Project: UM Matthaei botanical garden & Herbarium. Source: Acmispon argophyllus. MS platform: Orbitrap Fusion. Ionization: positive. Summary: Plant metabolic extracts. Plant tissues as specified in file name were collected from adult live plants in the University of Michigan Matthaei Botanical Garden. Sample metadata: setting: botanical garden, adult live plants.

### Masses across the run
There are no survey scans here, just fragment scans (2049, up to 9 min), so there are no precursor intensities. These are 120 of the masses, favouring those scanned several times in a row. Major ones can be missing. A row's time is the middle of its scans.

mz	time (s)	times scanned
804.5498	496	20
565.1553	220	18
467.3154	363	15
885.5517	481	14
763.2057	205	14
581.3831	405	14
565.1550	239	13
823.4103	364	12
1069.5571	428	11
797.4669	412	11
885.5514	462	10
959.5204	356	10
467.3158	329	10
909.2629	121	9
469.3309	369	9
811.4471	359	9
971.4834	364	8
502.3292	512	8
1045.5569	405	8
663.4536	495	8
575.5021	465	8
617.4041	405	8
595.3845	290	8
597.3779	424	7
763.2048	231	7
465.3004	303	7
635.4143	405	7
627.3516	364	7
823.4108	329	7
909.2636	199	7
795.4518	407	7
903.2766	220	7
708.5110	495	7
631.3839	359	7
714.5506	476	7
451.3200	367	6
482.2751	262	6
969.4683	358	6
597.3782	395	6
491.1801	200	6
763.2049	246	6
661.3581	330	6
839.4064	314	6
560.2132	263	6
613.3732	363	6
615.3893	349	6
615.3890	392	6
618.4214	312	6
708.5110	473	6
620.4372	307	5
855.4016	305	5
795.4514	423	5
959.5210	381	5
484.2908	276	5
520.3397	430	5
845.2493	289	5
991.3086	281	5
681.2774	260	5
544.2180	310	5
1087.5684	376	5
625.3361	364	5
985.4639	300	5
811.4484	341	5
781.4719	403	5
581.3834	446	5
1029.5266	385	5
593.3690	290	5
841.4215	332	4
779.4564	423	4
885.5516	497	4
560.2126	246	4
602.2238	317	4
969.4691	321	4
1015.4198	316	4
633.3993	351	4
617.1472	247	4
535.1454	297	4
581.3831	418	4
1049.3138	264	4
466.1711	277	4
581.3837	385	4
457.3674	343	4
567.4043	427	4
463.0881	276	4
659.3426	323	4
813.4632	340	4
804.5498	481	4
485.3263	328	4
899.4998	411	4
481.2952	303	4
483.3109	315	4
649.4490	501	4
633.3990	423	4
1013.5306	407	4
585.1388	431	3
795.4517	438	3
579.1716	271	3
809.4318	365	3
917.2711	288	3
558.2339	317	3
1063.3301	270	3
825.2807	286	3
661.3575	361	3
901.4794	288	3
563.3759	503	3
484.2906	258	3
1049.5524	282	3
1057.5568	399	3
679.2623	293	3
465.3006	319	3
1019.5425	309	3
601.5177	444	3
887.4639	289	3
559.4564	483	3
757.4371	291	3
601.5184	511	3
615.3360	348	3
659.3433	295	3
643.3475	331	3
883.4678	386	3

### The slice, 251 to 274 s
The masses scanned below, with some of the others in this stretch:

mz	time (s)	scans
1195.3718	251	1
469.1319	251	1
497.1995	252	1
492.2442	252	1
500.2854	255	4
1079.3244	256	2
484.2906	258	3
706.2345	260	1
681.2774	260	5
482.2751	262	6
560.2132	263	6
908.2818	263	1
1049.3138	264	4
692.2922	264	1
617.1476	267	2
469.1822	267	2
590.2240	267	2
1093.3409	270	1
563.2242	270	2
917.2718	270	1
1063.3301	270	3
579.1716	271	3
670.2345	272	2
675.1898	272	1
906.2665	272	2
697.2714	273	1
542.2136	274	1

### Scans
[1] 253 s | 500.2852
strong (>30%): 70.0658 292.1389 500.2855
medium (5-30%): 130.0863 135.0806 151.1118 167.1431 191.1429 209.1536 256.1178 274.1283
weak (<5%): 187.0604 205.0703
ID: Best ion formula, uncertain: C25H42NO9+. This ion alone may not settle the call.
Peak assignments: 500.2855 C25H42NO9+ precursor; 292.1389 C12H22NO7+; 274.1283 C12H20NO6+; 256.1178 C12H18NO5+; 209.1536 C13H21O2+; 191.1429 C13H19O+; 167.1431 C11H19O+; 151.1118 C10H15O+; 135.0806 C9H11O+; 130.0863 C6H12NO2+; 70.0658 C4H8N+

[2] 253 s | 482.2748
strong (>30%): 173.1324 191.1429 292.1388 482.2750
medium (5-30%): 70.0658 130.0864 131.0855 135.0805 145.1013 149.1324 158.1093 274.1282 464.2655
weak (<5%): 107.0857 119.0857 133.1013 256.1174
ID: Ion formula C25H40NO8+; adduct and structure open.
Peak assignments: 482.2750 C25H40NO8+ precursor; 464.2655 C25H38NO7+ (H2O lost); 292.1388 C12H22NO7+ (C13H18O lost); 274.1282 C12H20NO6+; 256.1174 C12H18NO5+; 191.1429 C13H19O+; 173.1324 C13H17+; 145.1013 C11H13+; 135.0805 C9H11O+; 131.0855 C10H11+; 130.0864 C6H12NO2+; 70.0658 C4H8N+

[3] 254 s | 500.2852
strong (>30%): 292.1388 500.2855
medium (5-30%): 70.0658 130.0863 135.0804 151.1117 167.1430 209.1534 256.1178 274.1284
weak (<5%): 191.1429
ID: Ion formula C25H42NO9+; adduct and structure open. This ion alone may not settle the call.
Peak assignments: 500.2855 C25H42NO9+ precursor; 292.1388 C12H22NO7+; 274.1284 C12H20NO6+; 256.1178 C12H18NO5+; 209.1534 C13H21O2+; 191.1429 C13H19O+; 167.1430 C11H19O+; 151.1117 C10H15O+; 135.0804 C9H11O+; 130.0863 C6H12NO2+; 70.0658 C4H8N+

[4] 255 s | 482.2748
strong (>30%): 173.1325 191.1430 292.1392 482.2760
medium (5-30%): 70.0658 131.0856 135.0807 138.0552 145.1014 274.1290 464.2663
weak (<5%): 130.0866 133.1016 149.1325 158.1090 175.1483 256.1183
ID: Ion formula C25H40NO8+; adduct and structure open.
Peak assignments: 482.2760 C25H40NO8+ precursor; 464.2663 C25H38NO7+ (H2O lost); 292.1392 C12H22NO7+ (C13H18O lost); 274.1290 C12H20NO6+; 191.1430 C13H19O+; 173.1325 C13H17+; 145.1014 C11H13+; 138.0552 C7H8NO2+; 135.0807 C9H11O+; 131.0856 C10H11+; 130.0866 C6H12NO2+; 70.0658 C4H8N+

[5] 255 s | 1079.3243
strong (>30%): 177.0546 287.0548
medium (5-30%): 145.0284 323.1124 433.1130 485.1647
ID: Ion formula C49H59O27+; adduct and structure open.
Peak assignments: 485.1647 C22H29O12+; 433.1130 C21H21O10+; 323.1124 C16H19O7+; 287.0548 C15H11O6+; 177.0546 C10H9O3+; 145.0284 C9H5O2+

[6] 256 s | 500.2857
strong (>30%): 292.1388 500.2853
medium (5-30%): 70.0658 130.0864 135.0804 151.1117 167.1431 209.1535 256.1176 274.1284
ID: Ion formula C25H42NO9+; adduct and structure open. This ion alone may not settle the call.
Peak assignments: 500.2853 C25H42NO9+ precursor; 292.1388 C12H22NO7+; 274.1284 C12H20NO6+; 256.1176 C12H18NO5+; 209.1535 C13H21O2+; 167.1431 C11H19O+; 151.1117 C10H15O+; 135.0804 C9H11O+; 130.0864 C6H12NO2+; 70.0658 C4H8N+

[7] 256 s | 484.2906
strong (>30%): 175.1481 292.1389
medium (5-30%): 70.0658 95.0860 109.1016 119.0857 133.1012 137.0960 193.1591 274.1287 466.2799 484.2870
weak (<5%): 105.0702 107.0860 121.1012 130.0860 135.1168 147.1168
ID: Ion formula C25H42NO8+; adduct and structure open.
Peak assignments: 484.2870 C25H42NO8+ precursor; 466.2799 C25H40NO7+ (H2O lost); 292.1389 C12H22NO7+ (C13H20O lost); 274.1287 C12H20NO6+; 193.1591 C13H21O+; 175.1481 C13H19+; 137.0960 C9H13O+; 135.1168 C10H15+; 133.1012 C10H13+; 119.0857 C9H11+; 109.1016 C8H13+; 95.0860 C7H11+; 70.0658 C4H8N+

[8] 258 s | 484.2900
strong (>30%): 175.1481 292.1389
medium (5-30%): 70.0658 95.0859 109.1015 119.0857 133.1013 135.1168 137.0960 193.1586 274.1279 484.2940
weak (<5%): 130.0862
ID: Ion formula C25H42NO8+; adduct and structure open.
Peak assignments: 484.2940 C25H42NO8+ precursor; 292.1389 C12H22NO7+ (C13H20O lost); 274.1279 C12H20NO6+; 193.1586 C13H21O+; 175.1481 C13H19+; 137.0960 C9H13O+; 135.1168 C10H15+; 133.1013 C10H13+; 130.0862 C6H12NO2+; 119.0857 C9H11+; 109.1015 C8H13+; 95.0859 C7H11+; 70.0658 C4H8N+

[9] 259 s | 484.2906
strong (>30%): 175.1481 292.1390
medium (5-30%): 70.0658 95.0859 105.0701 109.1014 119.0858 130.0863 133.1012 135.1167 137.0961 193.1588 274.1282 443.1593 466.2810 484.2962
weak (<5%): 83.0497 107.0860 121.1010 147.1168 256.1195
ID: Ion formula C25H42NO8+; adduct and structure open.
Peak assignments: 484.2962 C25H42NO8+ precursor; 466.2810 C25H40NO7+ (H2O lost); 292.1390 C12H22NO7+ (C13H20O lost); 274.1282 C12H20NO6+; 193.1588 C13H21O+; 175.1481 C13H19+; 137.0961 C9H13O+; 135.1167 C10H15+; 133.1012 C10H13+; 130.0863 C6H12NO2+; 119.0858 C9H11+; 109.1014 C8H13+; 105.0701 C8H9+; 95.0859 C7H11+; 70.0658 C4H8N+

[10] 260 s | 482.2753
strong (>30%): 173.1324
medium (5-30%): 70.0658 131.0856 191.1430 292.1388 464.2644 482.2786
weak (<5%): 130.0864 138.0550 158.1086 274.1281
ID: Ion formula C25H40NO8+; adduct and structure open.
Peak assignments: 482.2786 C25H40NO8+ precursor; 464.2644 C25H38NO7+ (H2O lost); 292.1388 C12H22NO7+ (C13H18O lost); 274.1281 C12H20NO6+; 191.1430 C13H19O+; 173.1324 C13H17+; 138.0550 C7H8NO2+; 131.0856 C10H11+; 130.0864 C6H12NO2+; 70.0658 C4H8N+

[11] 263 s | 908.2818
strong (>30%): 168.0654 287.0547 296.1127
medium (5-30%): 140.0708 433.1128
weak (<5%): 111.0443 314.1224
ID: Best ion formula, uncertain: C41H50NO22+.
Peak assignments: 433.1128 C21H21O10+; 296.1127 C14H18NO6+; 287.0547 C15H11O6+; 168.0654 C8H10NO3+

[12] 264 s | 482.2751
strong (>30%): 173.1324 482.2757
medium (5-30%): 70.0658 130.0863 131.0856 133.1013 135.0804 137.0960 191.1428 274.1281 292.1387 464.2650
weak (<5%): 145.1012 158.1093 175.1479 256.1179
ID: Ion formula C25H40NO8+; adduct and structure open.
Peak assignments: 482.2757 C25H40NO8+ precursor; 464.2650 C25H38NO7+ (H2O lost); 292.1387 C12H22NO7+ (C13H18O lost); 274.1281 C12H20NO6+; 191.1428 C13H19O+; 173.1324 C13H17+; 145.1012 C11H13+; 137.0960 C9H13O+; 135.0804 C9H11O+; 133.1013 C10H13+; 131.0856 C10H11+; 130.0863 C6H12NO2+; 70.0658 C4H8N+

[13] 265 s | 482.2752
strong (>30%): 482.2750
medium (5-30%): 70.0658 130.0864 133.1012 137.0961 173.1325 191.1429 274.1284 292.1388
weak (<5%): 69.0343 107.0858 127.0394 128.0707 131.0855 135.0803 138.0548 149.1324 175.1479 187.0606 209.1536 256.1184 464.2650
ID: Best ion formula, uncertain: C25H40NO8+.
Peak assignments: 482.2750 C25H40NO8+ precursor; 464.2650 C25H38NO7+ (H2O lost); 292.1388 C12H22NO7+ (C13H18O lost); 274.1284 C12H20NO6+; 256.1184 C12H18NO5+; 209.1536 C13H21O2+; 191.1429 C13H19O+; 187.0606 C8H11O5+; 175.1479 C13H19+; 173.1325 C13H17+; 138.0548 C7H8NO2+; 137.0961 C9H13O+; 135.0803 C9H11O+; 133.1012 C10H13+; 131.0855 C10H11+; 130.0864 C6H12NO2+; 128.0707 C6H10NO2+; 127.0394 C6H7O3+; 107.0858 C8H11+; 70.0658 C4H8N+; 69.0343 C4H5O+

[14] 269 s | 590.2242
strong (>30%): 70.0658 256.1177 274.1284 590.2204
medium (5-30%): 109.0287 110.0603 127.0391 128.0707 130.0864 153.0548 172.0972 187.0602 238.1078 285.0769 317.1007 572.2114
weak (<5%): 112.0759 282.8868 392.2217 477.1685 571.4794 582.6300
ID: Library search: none. Ranked ion formulas (unconfirmed): C29H36NO12+ 0.77; C24H41NNaO12S+ 0.08. If C29H36NO12+: peaks explained: 572.2114 C29H34NO11+, 317.1007 C17H17O6+, 285.0769 C16H13O5+, 274.1284 C12H20NO6+, 256.1177 C12H18NO5+, 238.1078 C12H16NO4+, 187.0602 C8H11O5+, 172.0972 C8H14NO3+, 153.0548 C8H9O3+, 130.0864 C6H12NO2+, 128.0707 C6H10NO2+, 127.0391 C6H7O3+, 112.0759 C6H10NO+, 110.0603 C6H8NO+, 109.0287 C6H5O2+, 70.0658 C4H8N+.

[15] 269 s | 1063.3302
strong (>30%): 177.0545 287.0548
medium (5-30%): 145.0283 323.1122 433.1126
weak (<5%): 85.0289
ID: Ion formula C49H59O26+; adduct and structure open.
Peak assignments: 433.1126 C21H21O10+; 323.1122 C16H19O7+; 287.0548 C15H11O6+; 177.0545 C10H9O3+; 145.0283 C9H5O2+

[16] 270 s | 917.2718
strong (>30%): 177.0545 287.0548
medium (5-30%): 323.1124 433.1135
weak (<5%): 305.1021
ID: Ion formula C43H49O22+; adduct and structure open.
Peak assignments: 433.1135 C21H21O10+; 323.1124 C16H19O7+; 287.0548 C15H11O6+; 177.0545 C10H9O3+

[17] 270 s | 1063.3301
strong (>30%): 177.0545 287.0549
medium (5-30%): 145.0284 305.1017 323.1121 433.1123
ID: Ion formula C49H59O26+; adduct and structure open.
Peak assignments: 433.1123 C21H21O10+; 323.1121 C16H19O7+; 305.1017 C16H17O6+; 287.0549 C15H11O6+; 177.0545 C10H9O3+; 145.0284 C9H5O2+

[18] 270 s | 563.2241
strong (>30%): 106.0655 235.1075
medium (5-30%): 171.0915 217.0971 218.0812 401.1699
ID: Best ion formula, uncertain: C30H36NaO9+. This ion alone may not settle the call.

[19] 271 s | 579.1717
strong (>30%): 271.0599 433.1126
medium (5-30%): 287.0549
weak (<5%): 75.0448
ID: [M+H]+ of C27H30O14: Kaempferitrin, CC1OC(Oc2cc(O)c3c(=O)c(OC4OC(C)C(O)C(O)C4O)c(-c4ccc(O)cc4)oc3c2)C(O)C(O)C1O, or an isomer much like it. Class: Flavonoids.
Peak assignments: 433.1126 C21H21O10+ (C6H10O4 lost); 287.0549 C15H11O6+; 271.0599 C15H11O5+
Candidates for C27H30O14 [M+H]+, with the chance of each: 6% Kaempferitrin, CC1OC(Oc2cc(O)c3c(=O)c(OC4OC(C)C(O)C(O)C4O)c(-c4ccc(O)cc4)oc3c2)C(O)C(O)C1O; 4% Isorhoifolin, CC1OC(OCC2OC(Oc3cc(O)c4c(=O)cc(-c5ccc(O)cc5)oc4c3)C(O)C(O)C2O)C(O)C(O)C1O; 4% Rhoifolin, CC1OC(OC2C(Oc3cc(O)c4c(=O)cc(-c5ccc(O)cc5)oc4c3)OC(CO)C(O)C2O)C(O)C(O)C1O; 86% other

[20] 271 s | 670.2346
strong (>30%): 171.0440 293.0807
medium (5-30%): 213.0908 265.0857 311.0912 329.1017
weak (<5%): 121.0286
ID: Likely formula C30H36O16 ([M+NH4]+, ion C30H40NO16+).
Peak assignments: 329.1017 C18H17O6+; 311.0912 C18H15O5+; 293.0807 C18H13O4+; 265.0857 C17H13O3+; 213.0908 C14H13O2+; 171.0440 C11H7O2+; 121.0286 C7H5O2+

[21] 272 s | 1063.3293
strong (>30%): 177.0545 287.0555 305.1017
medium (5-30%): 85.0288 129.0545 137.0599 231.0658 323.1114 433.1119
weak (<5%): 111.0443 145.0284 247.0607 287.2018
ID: Ion formula C49H59O26+; adduct and structure open. Class: Flavonoids.
Peak assignments: 433.1119 C21H21O10+; 323.1114 C16H19O7+; 305.1017 C16H17O6+; 287.0555 C15H11O6+; 247.0607 C13H11O5+; 231.0658 C13H11O4+; 177.0545 C10H9O3+; 145.0284 C9H5O2+; 137.0599 C8H9O2+; 129.0545 C6H9O3+; 111.0443 C6H7O2+; 85.0288 C4H5O2+

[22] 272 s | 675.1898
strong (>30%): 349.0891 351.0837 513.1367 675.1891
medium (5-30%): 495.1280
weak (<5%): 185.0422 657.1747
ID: Elutes with scan 20, and together they fit one molecule, C30H36O16, as [M+NH4]+ there and [M+Na]+ here. That would make the ion C30H36NaO16+.
Peak assignments: 675.1891 C30H36NaO16+ precursor; 513.1367 C24H26NaO11+ (C6H10O5 lost); 495.1280 C24H24NaO10+ (C6H12O6 lost); 351.0837 C18H16NaO6+; 349.0891 C15H18NaO8+

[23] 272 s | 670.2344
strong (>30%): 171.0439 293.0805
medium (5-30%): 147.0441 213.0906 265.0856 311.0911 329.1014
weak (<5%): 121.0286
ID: Likely formula C30H36O16 ([M+NH4]+, ion C30H40NO16+).
Peak assignments: 329.1014 C18H17O6+; 311.0911 C18H15O5+; 293.0805 C18H13O4+; 265.0856 C17H13O3+; 213.0906 C14H13O2+; 171.0439 C11H7O2+; 147.0441 C9H7O2+; 121.0286 C7H5O2+

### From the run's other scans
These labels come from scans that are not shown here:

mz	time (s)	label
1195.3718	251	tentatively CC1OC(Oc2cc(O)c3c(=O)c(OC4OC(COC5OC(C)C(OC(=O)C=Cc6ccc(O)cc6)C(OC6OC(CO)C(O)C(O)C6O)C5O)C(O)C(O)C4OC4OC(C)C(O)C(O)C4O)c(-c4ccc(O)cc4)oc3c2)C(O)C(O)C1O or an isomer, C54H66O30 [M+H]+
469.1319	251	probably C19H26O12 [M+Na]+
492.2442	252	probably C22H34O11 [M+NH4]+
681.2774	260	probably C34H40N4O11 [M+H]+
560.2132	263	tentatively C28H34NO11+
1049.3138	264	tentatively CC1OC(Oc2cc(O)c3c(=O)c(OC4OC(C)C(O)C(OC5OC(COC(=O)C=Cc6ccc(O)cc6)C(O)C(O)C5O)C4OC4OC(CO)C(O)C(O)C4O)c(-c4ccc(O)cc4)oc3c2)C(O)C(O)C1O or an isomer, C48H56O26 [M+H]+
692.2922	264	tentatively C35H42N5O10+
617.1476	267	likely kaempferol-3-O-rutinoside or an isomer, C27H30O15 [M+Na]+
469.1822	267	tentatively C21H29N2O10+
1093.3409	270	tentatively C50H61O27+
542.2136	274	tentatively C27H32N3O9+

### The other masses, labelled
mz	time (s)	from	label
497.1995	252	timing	probably [M+Na]+ of the molecule that gives 492.2442 (C22H34O11)
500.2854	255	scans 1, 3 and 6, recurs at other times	tentatively C25H42NO9+ (perhaps background, or a peak's tail)
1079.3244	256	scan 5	C49H59O27+
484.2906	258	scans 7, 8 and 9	C25H42NO8+
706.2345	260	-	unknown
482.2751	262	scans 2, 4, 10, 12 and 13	C25H40NO8+
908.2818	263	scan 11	tentatively C41H50NO22+
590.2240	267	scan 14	unknown
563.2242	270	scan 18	tentatively C30H36NaO9+
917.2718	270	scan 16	C43H49O22+
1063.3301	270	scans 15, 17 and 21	C49H59O26+
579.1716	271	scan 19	Kaempferitrin or an isomer, C27H30O14 [M+H]+
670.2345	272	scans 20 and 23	probably C30H36O16 [M+NH4]+
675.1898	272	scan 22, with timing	probably [M+Na]+ of the molecule that gives 670.2345 (C30H36O16)
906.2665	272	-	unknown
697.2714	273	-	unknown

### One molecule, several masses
- At 252 s, 2 masses probably come from one molecule, C22H34O11: 492.2442 [M+NH4]+ and 497.1995 [M+Na]+.
- At 272 s, 2 masses probably come from one molecule, C30H36O16: 670.2345 [M+NH4]+ and 675.1898 [M+Na]+.